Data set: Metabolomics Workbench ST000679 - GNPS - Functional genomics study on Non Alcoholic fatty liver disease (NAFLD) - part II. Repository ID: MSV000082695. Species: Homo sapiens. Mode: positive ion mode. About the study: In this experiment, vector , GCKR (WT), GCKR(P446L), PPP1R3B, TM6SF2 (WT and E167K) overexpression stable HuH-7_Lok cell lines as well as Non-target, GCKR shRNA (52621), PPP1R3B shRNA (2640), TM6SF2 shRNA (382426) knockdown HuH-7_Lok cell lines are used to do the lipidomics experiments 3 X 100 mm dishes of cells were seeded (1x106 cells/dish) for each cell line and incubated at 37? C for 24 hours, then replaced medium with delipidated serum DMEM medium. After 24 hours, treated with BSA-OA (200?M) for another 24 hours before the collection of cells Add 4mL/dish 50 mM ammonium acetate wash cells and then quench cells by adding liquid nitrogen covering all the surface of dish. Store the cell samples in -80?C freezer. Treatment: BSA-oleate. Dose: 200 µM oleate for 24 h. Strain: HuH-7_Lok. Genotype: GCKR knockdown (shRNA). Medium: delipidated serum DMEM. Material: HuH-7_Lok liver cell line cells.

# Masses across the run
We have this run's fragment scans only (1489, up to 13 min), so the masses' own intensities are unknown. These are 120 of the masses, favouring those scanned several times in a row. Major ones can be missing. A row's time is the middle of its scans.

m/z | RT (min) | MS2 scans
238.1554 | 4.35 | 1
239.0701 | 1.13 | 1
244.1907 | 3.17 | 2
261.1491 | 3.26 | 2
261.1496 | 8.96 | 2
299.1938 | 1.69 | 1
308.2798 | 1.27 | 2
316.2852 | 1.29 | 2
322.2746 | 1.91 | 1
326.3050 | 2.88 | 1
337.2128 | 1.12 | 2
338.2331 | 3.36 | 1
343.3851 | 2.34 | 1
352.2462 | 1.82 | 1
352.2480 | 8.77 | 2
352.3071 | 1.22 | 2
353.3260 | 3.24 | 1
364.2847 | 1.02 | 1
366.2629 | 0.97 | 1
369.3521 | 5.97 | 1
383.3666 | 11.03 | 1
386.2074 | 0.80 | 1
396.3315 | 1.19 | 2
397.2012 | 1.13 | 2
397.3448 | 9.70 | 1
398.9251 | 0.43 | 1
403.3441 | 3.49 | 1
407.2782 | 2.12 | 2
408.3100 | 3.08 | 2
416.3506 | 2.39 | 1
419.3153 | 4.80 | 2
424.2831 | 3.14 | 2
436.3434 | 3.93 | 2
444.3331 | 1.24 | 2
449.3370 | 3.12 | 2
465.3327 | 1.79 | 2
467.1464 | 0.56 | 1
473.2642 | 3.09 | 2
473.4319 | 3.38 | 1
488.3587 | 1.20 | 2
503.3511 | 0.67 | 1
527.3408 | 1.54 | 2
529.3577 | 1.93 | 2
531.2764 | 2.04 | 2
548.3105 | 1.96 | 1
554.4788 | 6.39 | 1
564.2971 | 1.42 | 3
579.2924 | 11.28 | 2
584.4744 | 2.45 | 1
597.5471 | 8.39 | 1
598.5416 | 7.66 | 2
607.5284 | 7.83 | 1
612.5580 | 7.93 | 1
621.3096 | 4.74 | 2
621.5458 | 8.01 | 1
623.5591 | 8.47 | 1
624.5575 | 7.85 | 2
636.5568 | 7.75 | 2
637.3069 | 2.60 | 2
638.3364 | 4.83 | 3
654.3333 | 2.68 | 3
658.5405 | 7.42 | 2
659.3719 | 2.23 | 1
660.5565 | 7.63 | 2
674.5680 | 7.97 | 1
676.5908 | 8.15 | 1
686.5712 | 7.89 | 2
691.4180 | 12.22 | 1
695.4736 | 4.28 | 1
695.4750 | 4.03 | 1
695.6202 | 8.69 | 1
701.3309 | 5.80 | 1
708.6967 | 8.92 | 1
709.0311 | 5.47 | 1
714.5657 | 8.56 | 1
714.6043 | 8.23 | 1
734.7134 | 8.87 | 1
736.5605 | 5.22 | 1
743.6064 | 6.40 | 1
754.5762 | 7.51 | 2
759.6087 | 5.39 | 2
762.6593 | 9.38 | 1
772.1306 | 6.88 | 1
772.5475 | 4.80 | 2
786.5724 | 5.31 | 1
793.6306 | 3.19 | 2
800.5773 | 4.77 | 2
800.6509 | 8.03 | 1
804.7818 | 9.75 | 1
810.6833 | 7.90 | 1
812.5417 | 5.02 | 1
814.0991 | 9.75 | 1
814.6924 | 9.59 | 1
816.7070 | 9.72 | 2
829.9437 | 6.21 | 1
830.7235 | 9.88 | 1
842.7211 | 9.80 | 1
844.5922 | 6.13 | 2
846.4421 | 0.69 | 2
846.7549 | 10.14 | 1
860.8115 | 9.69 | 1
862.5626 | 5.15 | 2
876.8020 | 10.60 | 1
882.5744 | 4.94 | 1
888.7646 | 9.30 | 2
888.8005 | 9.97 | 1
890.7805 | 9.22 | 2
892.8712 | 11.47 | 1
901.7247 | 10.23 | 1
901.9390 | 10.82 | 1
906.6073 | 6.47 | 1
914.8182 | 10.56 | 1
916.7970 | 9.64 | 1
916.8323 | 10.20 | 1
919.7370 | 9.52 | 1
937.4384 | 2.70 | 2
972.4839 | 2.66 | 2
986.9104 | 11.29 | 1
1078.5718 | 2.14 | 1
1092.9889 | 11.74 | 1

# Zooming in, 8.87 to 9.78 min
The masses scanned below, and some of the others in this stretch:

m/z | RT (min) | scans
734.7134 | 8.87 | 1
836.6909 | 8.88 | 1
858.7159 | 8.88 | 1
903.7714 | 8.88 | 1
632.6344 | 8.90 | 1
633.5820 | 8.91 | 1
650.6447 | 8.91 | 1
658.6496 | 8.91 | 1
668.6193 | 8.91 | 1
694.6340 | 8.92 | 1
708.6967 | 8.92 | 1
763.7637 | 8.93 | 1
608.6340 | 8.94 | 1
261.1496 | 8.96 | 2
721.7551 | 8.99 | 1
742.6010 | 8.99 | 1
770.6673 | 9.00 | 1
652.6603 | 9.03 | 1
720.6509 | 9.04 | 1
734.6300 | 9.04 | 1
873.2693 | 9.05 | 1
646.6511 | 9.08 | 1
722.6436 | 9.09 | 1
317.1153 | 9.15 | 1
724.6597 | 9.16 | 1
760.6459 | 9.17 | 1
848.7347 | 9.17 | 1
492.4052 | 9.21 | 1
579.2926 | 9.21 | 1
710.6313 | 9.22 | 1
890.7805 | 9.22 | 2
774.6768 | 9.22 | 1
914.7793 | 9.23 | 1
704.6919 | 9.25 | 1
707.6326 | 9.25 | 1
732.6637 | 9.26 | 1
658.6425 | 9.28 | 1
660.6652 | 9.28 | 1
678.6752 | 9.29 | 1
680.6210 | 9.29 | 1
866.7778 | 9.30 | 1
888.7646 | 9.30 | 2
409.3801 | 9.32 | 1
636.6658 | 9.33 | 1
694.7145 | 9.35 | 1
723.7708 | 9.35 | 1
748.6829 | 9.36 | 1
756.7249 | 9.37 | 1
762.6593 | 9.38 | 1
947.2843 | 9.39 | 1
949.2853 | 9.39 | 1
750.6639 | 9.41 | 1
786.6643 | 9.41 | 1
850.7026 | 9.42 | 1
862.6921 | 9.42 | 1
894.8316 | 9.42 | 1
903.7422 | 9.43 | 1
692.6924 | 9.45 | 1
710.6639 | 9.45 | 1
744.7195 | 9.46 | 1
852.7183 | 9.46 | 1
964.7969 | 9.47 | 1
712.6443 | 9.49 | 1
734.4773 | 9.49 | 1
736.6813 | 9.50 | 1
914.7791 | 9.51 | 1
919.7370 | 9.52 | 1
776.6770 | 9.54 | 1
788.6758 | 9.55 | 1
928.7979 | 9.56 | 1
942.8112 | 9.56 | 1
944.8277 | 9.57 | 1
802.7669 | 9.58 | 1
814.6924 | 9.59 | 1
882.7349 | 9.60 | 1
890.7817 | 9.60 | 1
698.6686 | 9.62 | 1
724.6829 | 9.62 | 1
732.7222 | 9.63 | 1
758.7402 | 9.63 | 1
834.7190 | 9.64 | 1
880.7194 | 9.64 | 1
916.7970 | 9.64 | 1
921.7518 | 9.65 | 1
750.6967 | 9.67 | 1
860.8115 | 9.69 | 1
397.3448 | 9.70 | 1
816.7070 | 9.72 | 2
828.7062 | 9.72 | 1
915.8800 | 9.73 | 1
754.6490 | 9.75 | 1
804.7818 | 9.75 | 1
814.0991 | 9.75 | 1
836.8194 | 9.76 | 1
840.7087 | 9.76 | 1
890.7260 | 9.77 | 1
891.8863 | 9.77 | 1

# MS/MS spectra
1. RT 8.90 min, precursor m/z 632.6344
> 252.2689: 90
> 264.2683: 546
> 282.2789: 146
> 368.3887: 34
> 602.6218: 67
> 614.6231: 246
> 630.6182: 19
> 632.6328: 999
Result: Composition C42H82NO2+; not identified further. Class: Sphingolipids.
Peak formulas, by exact mass: 252.2689: C17H34N+; 264.2683: C18H34N+; 282.2789: C18H36NO+; 368.3887: C24H50NO+; 602.6218: C41H80NO+ loss of CH2O; 614.6231: C42H80NO+ loss of H2O; 632.6328: precursor

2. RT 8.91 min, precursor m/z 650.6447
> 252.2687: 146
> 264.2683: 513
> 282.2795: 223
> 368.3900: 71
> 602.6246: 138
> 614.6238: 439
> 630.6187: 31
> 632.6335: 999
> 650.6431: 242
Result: Level 3: Cer 18:1;O2/24:0 | C42H83NO3 | [M+H]+. Double-bond positions are not determined.
Peak formulas, by exact mass: 252.2687: C17H34N+; 264.2683: C18H34N+; 282.2795: C18H36NO+; 368.3900: C24H50NO+; 602.6246: C41H80NO+ loss of CH4O2; 614.6238: C42H80NO+ loss of 2 H2O; 632.6335: C42H82NO2+ loss of H2O; 650.6431: precursor

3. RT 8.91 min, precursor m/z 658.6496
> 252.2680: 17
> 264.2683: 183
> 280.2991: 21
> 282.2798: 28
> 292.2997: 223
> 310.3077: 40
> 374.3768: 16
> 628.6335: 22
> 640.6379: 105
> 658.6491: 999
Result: Composition C44H84NO2+; not identified further. Class: Sphingolipids.
Peak formulas, by exact mass: 252.2680: C17H34N+; 264.2683: C18H34N+; 280.2991: C19H38N+; 282.2798: C18H36NO+; 292.2997: C20H38N+; 374.3768: C26H48N+; 640.6379: C44H82NO+ loss of H2O; 658.6491: precursor

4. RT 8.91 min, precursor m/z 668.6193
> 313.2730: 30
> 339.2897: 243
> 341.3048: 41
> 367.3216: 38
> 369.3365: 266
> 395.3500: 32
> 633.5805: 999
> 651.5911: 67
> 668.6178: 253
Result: The fragments point to diacylglycerol: DG 18:1_20:0, C41H78O5, [M+NH4]+.
Peak formulas, by exact mass: 339.2897: C21H39O3+; 341.3048: C21H41O3+; 369.3365: C23H45O3+; 633.5805: C41H77O4+ loss of H2O + NH3; 651.5911: C41H79O5+ loss of NH3; 668.6178: precursor

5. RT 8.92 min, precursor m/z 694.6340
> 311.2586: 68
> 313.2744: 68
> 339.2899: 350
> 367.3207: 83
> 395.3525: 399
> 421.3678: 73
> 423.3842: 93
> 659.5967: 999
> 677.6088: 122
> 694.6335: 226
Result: Fragments are those of a diacylglycerol. Mass fits DG 18:1_22:1, C43H80O5, as [M+NH4]+.
Peak formulas, by exact mass: 311.2586: C19H35O3+; 313.2744: C19H37O3+; 339.2899: C21H39O3+; 367.3207: C23H43O3+; 395.3525: C25H47O3+; 421.3678: C27H49O3+; 423.3842: C27H51O3+; 659.5967: C43H79O4+ loss of H2O + NH3; 677.6088: C43H81O5+ loss of NH3; 694.6335: precursor

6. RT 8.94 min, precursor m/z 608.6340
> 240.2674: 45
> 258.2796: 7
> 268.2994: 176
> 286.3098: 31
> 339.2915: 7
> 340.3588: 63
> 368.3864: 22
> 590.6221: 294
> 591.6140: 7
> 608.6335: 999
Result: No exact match. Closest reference: Cer 40:0;O2 ([M+H]+ 624.6289), shifted by -15.9949 (-O). Likely C40H81NO2, observed as [M+H]+. Reads as one oxygen fewer (a deoxy form). The link is tentative.
Peak formulas, by exact mass: 240.2674: C16H34N+; 258.2796: C16H36NO+; 268.2994: C18H38N+; 286.3098: C18H40NO+; 340.3588: C22H46NO+; 368.3864: C24H50NO+; 590.6221: C40H80NO+ loss of H2O; 608.6335: precursor

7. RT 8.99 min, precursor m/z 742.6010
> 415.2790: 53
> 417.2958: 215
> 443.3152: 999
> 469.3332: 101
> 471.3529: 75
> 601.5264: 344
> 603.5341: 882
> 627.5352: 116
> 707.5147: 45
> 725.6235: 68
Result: Ion formula probably C46H80NO6+.
Peak formulas, by exact mass: 443.3152: C28H43O4+; 469.3332: C30H45O4+; 603.5341: C39H71O4+ loss of C7H9NO2; 627.5352: C41H71O4+ loss of C5H9NO2

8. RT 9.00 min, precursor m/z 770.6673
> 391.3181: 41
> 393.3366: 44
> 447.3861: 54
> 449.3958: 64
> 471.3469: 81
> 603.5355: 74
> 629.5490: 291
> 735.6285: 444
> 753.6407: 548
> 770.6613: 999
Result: C49H88NO5+; most likely C49H84O5 as [M+NH4]+. No structure assigned.
Peak formulas, by exact mass: 391.3181: C25H43O3+; 393.3366: C25H45O3+; 447.3861: C29H51O3+; 449.3958: C29H53O3+; 471.3469: C30H47O4+; 603.5355: C39H71O4+ loss of C10H17NO; 629.5490: C41H73O4+ loss of C8H15NO; 735.6285: C49H83O4+ loss of H2O + NH3; 753.6407: C49H85O5+ loss of NH3; 770.6613: precursor

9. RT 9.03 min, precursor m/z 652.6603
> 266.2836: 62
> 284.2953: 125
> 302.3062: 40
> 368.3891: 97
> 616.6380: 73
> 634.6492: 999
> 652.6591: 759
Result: Cer 42:0;O2, C42H85NO3, [M+H]+ (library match). (ceramide).
Peak formulas, by exact mass: 266.2836: C18H36N+; 284.2953: C18H38NO+; 302.3062: C18H40NO2+; 368.3891: C24H50NO+; 616.6380: C42H82NO+ loss of 2 H2O; 634.6492: C42H84NO2+ loss of H2O; 652.6591: precursor

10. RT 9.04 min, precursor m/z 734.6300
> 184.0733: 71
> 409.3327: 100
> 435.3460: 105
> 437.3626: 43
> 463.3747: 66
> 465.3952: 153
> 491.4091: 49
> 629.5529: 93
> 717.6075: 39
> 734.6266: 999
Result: Formula only (level 4): ion C45H84NO6+; adduct uncertain.
Peak formulas, by exact mass: 409.3327: C25H45O4+; 435.3460: C27H47O4+; 437.3626: C27H49O4+; 463.3747: C29H51O4+; 465.3952: C29H53O4+; 491.4091: C31H55O4+; 717.6075: C45H81O6+ loss of NH3; 734.6266: precursor

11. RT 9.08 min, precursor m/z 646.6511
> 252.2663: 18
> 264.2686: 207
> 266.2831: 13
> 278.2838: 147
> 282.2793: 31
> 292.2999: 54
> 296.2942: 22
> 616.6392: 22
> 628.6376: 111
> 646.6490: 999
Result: Composition C43H84NO2+; not identified further. Class: Sphingolipids.
Peak formulas, by exact mass: 264.2686: C18H34N+; 266.2831: C18H36N+; 278.2838: C19H36N+; 282.2793: C18H36NO+; 292.2999: C20H38N+; 296.2942: C19H38NO+; 616.6392: C42H82NO+ loss of CH2O; 628.6376: C43H82NO+ loss of H2O; 646.6490: precursor

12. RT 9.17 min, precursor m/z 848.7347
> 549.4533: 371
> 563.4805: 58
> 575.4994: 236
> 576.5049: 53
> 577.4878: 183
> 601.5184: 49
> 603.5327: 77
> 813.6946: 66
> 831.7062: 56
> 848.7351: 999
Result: Ion formula probably C52H98NO7+.
Peak formulas, by exact mass: 549.4533: C34H61O5+; 575.4994: C37H67O4+; 601.5184: C39H69O4+; 603.5327: C39H71O4+; 813.6946: C52H93O6+ loss of H2O + NH3; 831.7062: C52H95O7+ loss of NH3; 848.7351: precursor

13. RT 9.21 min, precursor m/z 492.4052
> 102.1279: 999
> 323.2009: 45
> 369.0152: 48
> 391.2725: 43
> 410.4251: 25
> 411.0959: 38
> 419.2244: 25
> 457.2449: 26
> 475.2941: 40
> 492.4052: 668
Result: By mass alone: 102.1279 C6H16N+. Tentative formulas, best first: C30H54NO4+ 0.29.

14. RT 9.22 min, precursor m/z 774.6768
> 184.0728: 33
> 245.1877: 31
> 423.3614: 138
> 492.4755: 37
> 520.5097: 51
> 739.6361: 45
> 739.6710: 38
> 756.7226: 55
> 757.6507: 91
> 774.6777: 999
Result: Losses from the precursor: NH3 to 757.6507, H2O + NH3 to 739.6361.

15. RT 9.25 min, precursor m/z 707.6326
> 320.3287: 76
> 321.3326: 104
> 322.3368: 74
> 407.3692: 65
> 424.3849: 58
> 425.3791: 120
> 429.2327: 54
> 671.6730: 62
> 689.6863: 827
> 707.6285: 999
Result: Ion formula probably C48H83O3+. A better scan would help confirm this.

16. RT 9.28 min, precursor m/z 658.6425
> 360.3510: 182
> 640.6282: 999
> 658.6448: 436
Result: Composition C42H85NNaO2+; not identified further. This ion alone may not settle the call.

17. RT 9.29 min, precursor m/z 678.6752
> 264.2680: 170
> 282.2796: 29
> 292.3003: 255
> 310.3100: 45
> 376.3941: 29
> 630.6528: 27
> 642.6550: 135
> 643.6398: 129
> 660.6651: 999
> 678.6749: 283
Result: A weak lead: Cer 44:1;O2, C44H87NO3, [M+H]+.
Peak formulas, by exact mass: 264.2680: C18H34N+; 292.3003: C20H38N+; 310.3100: C20H40NO+; 642.6550: C44H84NO+ loss of 2 H2O; 643.6398: C44H83O2+ loss of H2O + NH3; 660.6651: C44H86NO2+ loss of H2O; 678.6749: precursor

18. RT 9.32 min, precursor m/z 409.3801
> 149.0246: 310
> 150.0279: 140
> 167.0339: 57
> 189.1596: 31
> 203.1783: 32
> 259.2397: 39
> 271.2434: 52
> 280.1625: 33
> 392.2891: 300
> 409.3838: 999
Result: Unassigned.

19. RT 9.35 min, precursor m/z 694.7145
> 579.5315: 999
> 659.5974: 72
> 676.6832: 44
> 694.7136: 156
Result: Reads as inorganic or metal-containing ion.

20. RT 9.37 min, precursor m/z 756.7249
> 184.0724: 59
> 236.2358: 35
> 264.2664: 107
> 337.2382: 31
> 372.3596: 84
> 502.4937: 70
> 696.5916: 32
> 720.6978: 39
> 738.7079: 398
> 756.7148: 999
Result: Ion formula probably C50H94NO3+. This ion alone may not settle the call.
Peak formulas, by exact mass: 236.2358: C16H30N+; 264.2664: C18H34N+; 720.6978: C50H90NO+ loss of 2 H2O; 738.7079: C50H92NO2+ loss of H2O; 756.7148: precursor

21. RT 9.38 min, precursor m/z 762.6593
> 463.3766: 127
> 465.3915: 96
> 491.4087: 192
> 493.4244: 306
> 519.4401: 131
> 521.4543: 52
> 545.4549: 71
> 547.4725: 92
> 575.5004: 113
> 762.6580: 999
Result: Level 3: TG 44:3 | C47H84O6 | [M+NH4]+.
Peak formulas, by exact mass: 463.3766: C29H51O4+; 465.3915: C29H53O4+; 491.4087: C31H55O4+; 493.4244: C31H57O4+; 519.4401: C33H59O4+; 521.4543: C33H61O4+; 545.4549: C35H61O4+; 547.4725: C35H63O4+; 575.5004: C37H67O4+ loss of C10H21NO2; 762.6580: precursor

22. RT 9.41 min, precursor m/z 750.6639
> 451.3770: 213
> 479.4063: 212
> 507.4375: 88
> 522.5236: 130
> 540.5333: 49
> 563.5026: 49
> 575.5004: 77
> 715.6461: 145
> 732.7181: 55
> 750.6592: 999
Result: Composition C46H88NO6+; not identified further. Class: Glycerolipids.
Peak formulas, by exact mass: 451.3770: C28H51O4+; 479.4063: C30H55O4+; 507.4375: C32H59O4+; 522.5236: C34H68NO2+; 540.5333: C34H70NO3+; 563.5026: C36H67O4+ loss of C10H21NO2; 575.5004: C37H67O4+ loss of C9H21NO2; 715.6461: C46H85NO4+•; 750.6592: precursor

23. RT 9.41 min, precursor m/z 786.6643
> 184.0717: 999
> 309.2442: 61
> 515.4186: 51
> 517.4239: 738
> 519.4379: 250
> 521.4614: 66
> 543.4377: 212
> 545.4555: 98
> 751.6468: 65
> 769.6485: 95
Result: Level 3: TG 46:5 | C49H84O6 | [M+NH4]+. Sum composition; the individual chains are not resolved.
Peak formulas, by exact mass: 517.4239: C33H57O4+; 519.4379: C33H59O4+; 543.4377: C35H59O4+; 545.4555: C35H61O4+

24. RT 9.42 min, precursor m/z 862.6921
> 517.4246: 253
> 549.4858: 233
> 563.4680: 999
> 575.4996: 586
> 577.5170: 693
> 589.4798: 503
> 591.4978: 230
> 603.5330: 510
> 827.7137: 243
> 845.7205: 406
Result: Level 3: TG 52:9 | C55H88O6 | [M+NH4]+.
Peak formulas, by exact mass: 517.4246: C33H57O4+; 549.4858: C35H65O4+; 563.4680: C35H63O5+; 575.4996: C37H67O4+; 577.5170: C37H69O4+; 589.4798: C37H65O5+; 591.4978: C37H67O5+; 603.5330: C39H71O4+

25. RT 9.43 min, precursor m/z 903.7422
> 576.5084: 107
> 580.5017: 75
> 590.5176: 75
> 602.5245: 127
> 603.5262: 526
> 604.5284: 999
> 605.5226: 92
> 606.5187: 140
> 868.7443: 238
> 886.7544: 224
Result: Ion formula probably C57H100NaO6+.

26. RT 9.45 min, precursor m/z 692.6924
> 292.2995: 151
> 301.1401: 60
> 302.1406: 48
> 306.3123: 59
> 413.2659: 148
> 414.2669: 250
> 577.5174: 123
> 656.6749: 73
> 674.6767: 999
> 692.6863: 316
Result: Tentative formulas, best first: C45H90NO3+ 0.52. Assuming C45H90NO3+: fragment formulas: 674.6767 C45H88NO2+, 656.6749 C45H86NO+, 292.2995 C20H38N+.

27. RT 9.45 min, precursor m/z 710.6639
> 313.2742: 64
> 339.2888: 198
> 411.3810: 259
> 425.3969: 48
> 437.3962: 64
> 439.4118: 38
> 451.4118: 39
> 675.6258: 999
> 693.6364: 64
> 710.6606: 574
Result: [M+NH4]+ of DG 18:1_23:0, C44H84O5 (rule-based lipid annotation).
Peak formulas, by exact mass: 313.2742: C19H37O3+; 339.2888: C21H39O3+; 411.3810: C26H51O3+; 425.3969: C27H53O3+; 437.3962: C28H53O3+; 675.6258: C44H83O4+ loss of H2O + NH3; 693.6364: C44H85O5+ loss of NH3; 710.6606: precursor

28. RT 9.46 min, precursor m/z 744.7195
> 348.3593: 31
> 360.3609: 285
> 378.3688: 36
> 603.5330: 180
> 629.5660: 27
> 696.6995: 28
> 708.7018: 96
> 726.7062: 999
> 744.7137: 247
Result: C49H94NO3+; most likely C49H93NO3 as [M+H]+. No structure assigned. Class: Sphingolipids.
Peak formulas, by exact mass: 360.3609: C25H46N+; 708.7018: C49H90NO+ loss of 2 H2O; 726.7062: C49H92NO2+ loss of H2O; 744.7137: precursor

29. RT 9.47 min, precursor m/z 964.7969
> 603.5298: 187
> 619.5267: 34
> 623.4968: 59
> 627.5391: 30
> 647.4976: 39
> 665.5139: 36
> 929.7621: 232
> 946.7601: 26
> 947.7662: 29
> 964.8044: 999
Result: Losses from the precursor: NH3 to 947.7662, H2O + NH3 to 929.7621.

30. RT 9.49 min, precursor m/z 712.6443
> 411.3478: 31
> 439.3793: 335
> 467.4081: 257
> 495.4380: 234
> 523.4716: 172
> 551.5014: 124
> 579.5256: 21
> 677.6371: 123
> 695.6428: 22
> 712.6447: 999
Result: triacylglycerol; TG 40:0; C43H82O6; [M+NH4]+.
Peak formulas, by exact mass: 411.3478: C25H47O4+; 439.3793: C27H51O4+; 467.4081: C29H55O4+; 495.4380: C31H59O4+; 523.4716: C33H63O4+ loss of C10H23NO2; 551.5014: C35H67O4+ loss of C8H19NO2; 712.6447: precursor

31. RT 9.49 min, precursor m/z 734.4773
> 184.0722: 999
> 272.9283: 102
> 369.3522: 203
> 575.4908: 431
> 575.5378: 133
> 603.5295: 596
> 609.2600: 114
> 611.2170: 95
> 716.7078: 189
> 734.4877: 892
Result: Level 4: C41H69NO8P+.
Peak formulas, by exact mass: 184.0722: C5H15NO4P+; 369.3522: C27H45+

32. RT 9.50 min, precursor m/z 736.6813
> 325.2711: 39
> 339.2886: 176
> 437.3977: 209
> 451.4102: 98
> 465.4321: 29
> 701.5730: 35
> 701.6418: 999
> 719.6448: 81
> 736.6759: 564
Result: diacylglycerol; DG 43:2; C46H86O5; [M+NH4]+.
Peak formulas, by exact mass: 339.2886: C21H39O3+; 437.3977: C28H53O3+; 701.6418: C46H85O4+ loss of H2O + NH3; 736.6759: precursor

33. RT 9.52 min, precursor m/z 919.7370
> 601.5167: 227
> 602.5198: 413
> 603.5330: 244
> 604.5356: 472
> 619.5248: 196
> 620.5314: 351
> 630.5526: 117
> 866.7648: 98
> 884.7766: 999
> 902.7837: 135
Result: Composition C57H100NaO7+; not identified further. Class: Glycerolipids. This ion alone may not settle the call.

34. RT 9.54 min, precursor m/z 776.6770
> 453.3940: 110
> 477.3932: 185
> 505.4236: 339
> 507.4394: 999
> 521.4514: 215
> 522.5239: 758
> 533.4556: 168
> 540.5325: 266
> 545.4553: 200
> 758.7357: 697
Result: Composition C48H90NO6+; not identified further. Class: Glycerolipids.
Peak formulas, by exact mass: 453.3940: C28H53O4+; 477.3932: C30H53O4+; 505.4236: C32H57O4+; 507.4394: C32H59O4+; 522.5239: C34H68NO2+; 533.4556: C34H61O4+; 540.5325: C34H70NO3+; 545.4553: C35H61O4+

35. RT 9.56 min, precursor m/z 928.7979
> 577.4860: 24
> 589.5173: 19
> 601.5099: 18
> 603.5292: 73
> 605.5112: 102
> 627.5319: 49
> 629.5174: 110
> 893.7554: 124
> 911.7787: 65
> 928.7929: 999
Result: Losses from the precursor: H2O + NH3 to 893.7554. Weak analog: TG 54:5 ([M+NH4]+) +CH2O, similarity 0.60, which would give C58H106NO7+.

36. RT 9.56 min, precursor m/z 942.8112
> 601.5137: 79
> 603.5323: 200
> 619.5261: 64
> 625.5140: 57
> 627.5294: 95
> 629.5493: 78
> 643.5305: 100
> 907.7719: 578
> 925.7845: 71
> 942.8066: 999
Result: C59H108NO7+; most likely C59H104O7 as [M+NH4]+. No structure assigned.
Peak formulas, by exact mass: 603.5323: C39H71O4+; 619.5261: C39H71O5+; 625.5140: C41H69O4+; 627.5294: C41H71O4+; 629.5493: C41H73O4+; 643.5305: C41H71O5+; 907.7719: C59H103O6+ loss of H2O + NH3; 925.7845: C59H105O7+ loss of NH3; 942.8066: precursor

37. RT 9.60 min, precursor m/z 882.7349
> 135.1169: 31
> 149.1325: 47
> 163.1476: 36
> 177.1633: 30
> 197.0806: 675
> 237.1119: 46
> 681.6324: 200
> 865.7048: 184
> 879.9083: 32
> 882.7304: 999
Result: C59H96NO4+; most likely C59H92O4 as [M+NH4]+. No structure assigned.
Chance of each structure for C59H92O4 [M+NH4]+: 45% Ubiquinol, COc1c(O)c(C)c(CC=C(C)CCC=C(C)CCC=C(C)CCC=C(C)CCC=C(C)CCC=C(C)CCC=C(C)CCC=C(C)CCC=C(C)CCC=C(C)C)c(O)c1OC; 12% COc1c(O)c(C)c2c(c1OC)OC(C)(CCC=C(C)CCC=C(C)CCC=C(C)CCC=C(C)CCC=C(C)CCC=C(C)CCC=C(C)CCC=C(C)CCC=C(C)C)CC2; 43% other
Peak formulas, by exact mass: 135.1169: C10H15+; 149.1325: C11H17+; 163.1476: C12H19+; 177.1633: C13H21+; 197.0806: C10H13O4+; 237.1119: C13H17O4+; 681.6324: C50H81+; 865.7048: C59H93O4+ loss of NH3; 882.7304: precursor

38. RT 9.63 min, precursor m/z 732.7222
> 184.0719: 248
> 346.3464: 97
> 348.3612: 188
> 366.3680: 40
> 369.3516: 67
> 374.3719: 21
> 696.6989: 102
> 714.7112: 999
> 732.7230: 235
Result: A weak lead: Cer 48:2;O2, C48H93NO3, [M+H]+.
Peak formulas, by exact mass: 346.3464: C24H44N+; 348.3612: C24H46N+; 369.3516: C27H45+; 696.6989: C48H90NO+ loss of 2 H2O; 714.7112: C48H92NO2+ loss of H2O; 732.7230: precursor

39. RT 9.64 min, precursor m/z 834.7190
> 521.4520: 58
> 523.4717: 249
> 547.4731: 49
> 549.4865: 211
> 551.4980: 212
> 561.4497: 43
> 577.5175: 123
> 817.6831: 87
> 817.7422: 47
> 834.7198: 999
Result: Ion formula probably C51H96NO7+. The call may need more than this one scan.
Peak formulas, by exact mass: 523.4717: C33H63O4+; 547.4731: C35H63O4+; 549.4865: C35H65O4+; 561.4497: C35H61O5+; 577.5175: C37H69O4+; 834.7198: precursor

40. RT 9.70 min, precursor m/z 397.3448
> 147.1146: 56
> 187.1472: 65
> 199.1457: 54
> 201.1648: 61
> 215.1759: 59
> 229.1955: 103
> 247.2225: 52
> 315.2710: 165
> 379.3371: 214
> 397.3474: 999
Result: Ion formula probably C28H45O+.

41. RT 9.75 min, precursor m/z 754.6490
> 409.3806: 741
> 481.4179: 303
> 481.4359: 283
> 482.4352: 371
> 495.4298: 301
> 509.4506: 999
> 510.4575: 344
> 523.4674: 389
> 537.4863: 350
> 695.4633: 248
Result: No confident match or formula.

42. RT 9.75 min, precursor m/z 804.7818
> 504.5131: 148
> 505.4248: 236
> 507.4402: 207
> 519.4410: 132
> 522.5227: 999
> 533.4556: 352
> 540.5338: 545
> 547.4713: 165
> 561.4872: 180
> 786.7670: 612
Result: Ion formula probably C52H102NO4+.
Chance of each structure for C52H101NO4 [M+H]+: 14% CCCCCCCCC=CCCCCCCCC(=O)OCC(NC(=O)CCCCCCCCCCCCCCC)C(O)CCCCCCCCCCCCCCC (in silico); 86% other
Peak formulas, by exact mass: 504.5131: C34H66NO+; 507.4402: C32H59O4+; 522.5227: C34H68NO2+; 540.5338: C34H70NO3+; 786.7670: C52H100NO3+ loss of H2O

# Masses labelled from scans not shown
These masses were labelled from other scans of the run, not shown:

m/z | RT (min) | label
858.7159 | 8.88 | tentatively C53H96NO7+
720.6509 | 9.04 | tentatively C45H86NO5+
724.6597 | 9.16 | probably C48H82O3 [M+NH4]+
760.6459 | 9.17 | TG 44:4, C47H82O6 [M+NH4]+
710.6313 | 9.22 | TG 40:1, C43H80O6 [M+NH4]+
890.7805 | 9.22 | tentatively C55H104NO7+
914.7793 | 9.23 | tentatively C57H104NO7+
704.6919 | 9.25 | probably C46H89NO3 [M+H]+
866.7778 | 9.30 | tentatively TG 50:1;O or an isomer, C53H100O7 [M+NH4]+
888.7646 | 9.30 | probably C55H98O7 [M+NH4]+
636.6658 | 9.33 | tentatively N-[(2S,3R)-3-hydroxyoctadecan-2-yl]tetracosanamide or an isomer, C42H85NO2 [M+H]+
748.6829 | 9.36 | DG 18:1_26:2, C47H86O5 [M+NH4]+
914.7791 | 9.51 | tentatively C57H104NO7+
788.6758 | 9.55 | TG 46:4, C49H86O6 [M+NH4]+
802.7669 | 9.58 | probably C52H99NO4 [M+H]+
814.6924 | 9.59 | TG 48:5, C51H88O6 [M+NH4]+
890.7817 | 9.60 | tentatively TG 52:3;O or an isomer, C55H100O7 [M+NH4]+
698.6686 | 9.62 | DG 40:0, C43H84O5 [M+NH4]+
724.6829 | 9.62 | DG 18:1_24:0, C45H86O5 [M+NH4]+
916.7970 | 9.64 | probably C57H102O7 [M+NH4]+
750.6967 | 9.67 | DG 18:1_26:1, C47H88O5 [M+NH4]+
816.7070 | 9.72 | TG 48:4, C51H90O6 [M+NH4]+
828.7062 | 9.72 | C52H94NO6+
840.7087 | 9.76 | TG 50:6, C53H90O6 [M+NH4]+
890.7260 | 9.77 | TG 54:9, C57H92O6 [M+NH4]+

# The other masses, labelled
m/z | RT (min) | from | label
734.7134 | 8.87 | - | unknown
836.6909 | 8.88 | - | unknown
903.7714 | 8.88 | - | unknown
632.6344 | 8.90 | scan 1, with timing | probably [M+H-H2O]+ of the molecule that gives 650.6447 (Cer 18:1;O2/24:0)
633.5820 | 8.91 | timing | probably [M+H-H2O]+ of the molecule that gives 668.6193 (DG 18:1_20:0)
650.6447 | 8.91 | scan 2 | Cer 18:1;O2/24:0, C42H83NO3 [M+H]+
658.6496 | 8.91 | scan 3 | C44H84NO2+
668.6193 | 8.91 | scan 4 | DG 18:1_20:0, C41H78O5 [M+NH4]+
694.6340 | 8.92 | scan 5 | DG 18:1_22:1, C43H80O5 [M+NH4]+
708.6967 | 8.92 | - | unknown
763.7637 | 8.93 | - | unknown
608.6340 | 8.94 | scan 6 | probably C40H81NO2 [M+H]+
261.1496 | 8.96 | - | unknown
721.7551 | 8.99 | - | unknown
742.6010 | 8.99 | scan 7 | tentatively C46H80NO6+
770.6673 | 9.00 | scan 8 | probably C49H84O5 [M+NH4]+
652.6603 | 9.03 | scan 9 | putatively Cer 42:0;O2, C42H85NO3 [M+H]+
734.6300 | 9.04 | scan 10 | C45H84NO6+
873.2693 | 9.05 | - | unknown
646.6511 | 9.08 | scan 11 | C43H84NO2+
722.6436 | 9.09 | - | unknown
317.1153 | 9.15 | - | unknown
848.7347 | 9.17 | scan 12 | tentatively C52H98NO7+
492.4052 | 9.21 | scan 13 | unknown
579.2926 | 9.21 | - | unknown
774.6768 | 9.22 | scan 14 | unknown
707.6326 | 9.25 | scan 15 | tentatively C48H83O3+
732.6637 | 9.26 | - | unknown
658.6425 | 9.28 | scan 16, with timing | probably [M+Na]+ of the molecule that gives 636.6658 (C42H85NO2)
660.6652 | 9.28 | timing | probably [M+H-H2O]+ of the molecule that gives 678.6752 (tentatively Cer 44:1;O2)
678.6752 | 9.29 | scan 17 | tentatively Cer 44:1;O2, C44H87NO3 [M+H]+
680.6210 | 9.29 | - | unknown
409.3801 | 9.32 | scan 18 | unknown
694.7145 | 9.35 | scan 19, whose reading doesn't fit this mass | unknown
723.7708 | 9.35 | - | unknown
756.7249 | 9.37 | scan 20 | tentatively C50H94NO3+
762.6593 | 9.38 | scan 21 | TG 44:3, C47H84O6 [M+NH4]+
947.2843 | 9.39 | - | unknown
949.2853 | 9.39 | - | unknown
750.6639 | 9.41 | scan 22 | C46H88NO6+
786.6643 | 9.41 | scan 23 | TG 46:5, C49H84O6 [M+NH4]+
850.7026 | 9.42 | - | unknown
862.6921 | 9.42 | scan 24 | TG 52:9, C55H88O6 [M+NH4]+
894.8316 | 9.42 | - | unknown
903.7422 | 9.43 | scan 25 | tentatively C57H100NaO6+
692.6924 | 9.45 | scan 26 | unknown
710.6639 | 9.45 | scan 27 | DG 18:1_23:0, C44H84O5 [M+NH4]+
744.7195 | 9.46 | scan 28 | probably C49H93NO3 [M+H]+
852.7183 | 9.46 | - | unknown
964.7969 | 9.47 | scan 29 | unknown
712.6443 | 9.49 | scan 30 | TG 40:0, C43H82O6 [M+NH4]+
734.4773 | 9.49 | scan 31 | C41H69NO8P+
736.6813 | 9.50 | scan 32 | DG 43:2, C46H86O5 [M+NH4]+
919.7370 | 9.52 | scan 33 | probably C57H100NaO7+
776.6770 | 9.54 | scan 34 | C48H90NO6+
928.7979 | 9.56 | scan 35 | unknown
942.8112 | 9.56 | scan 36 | probably C59H104O7 [M+NH4]+
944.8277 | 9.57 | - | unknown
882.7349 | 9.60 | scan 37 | probably C59H92O4 [M+NH4]+
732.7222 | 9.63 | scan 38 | tentatively Cer 48:2;O2, C48H93NO3 [M+H]+
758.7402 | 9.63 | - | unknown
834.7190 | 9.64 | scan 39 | tentatively C51H96NO7+
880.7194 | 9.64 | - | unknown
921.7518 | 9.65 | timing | probably [M+Na]+ of the molecule that gives 916.7970 (C57H102O7)
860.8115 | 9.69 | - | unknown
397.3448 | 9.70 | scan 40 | tentatively C28H45O+
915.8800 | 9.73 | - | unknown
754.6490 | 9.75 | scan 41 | unknown
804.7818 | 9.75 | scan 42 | tentatively C52H102NO4+
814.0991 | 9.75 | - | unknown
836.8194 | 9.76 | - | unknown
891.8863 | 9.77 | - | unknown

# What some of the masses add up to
- At 8.91 min, 2 masses probably come from one molecule, Cer 18:1;O2/24:0 (C42H83NO3): 650.6447 [M+H]+ and 632.6344 [M+H-H2O]+.
- At 8.91 min, 2 masses probably come from one molecule, DG 18:1_20:0 (C41H78O5): 668.6193 [M+NH4]+ and 633.5820 [M+H-H2O]+.
- At 9.29 min, 2 masses probably come from one molecule, tentatively Cer 44:1;O2 (C44H87NO3): 678.6752 [M+H]+ and 660.6652 [M+H-H2O]+.
- At 9.33 min, 2 masses probably come from one molecule, tentatively N-[(2S,3R)-3-hydroxyoctadecan-2-yl]tetracosanamide or an isomer (C42H85NO2): 636.6658 [M+H]+ and 658.6425 [M+Na]+.
- At 9.64 min, 2 masses probably come from one molecule, C57H102O7: 916.7970 [M+NH4]+ and 921.7518 [M+Na]+.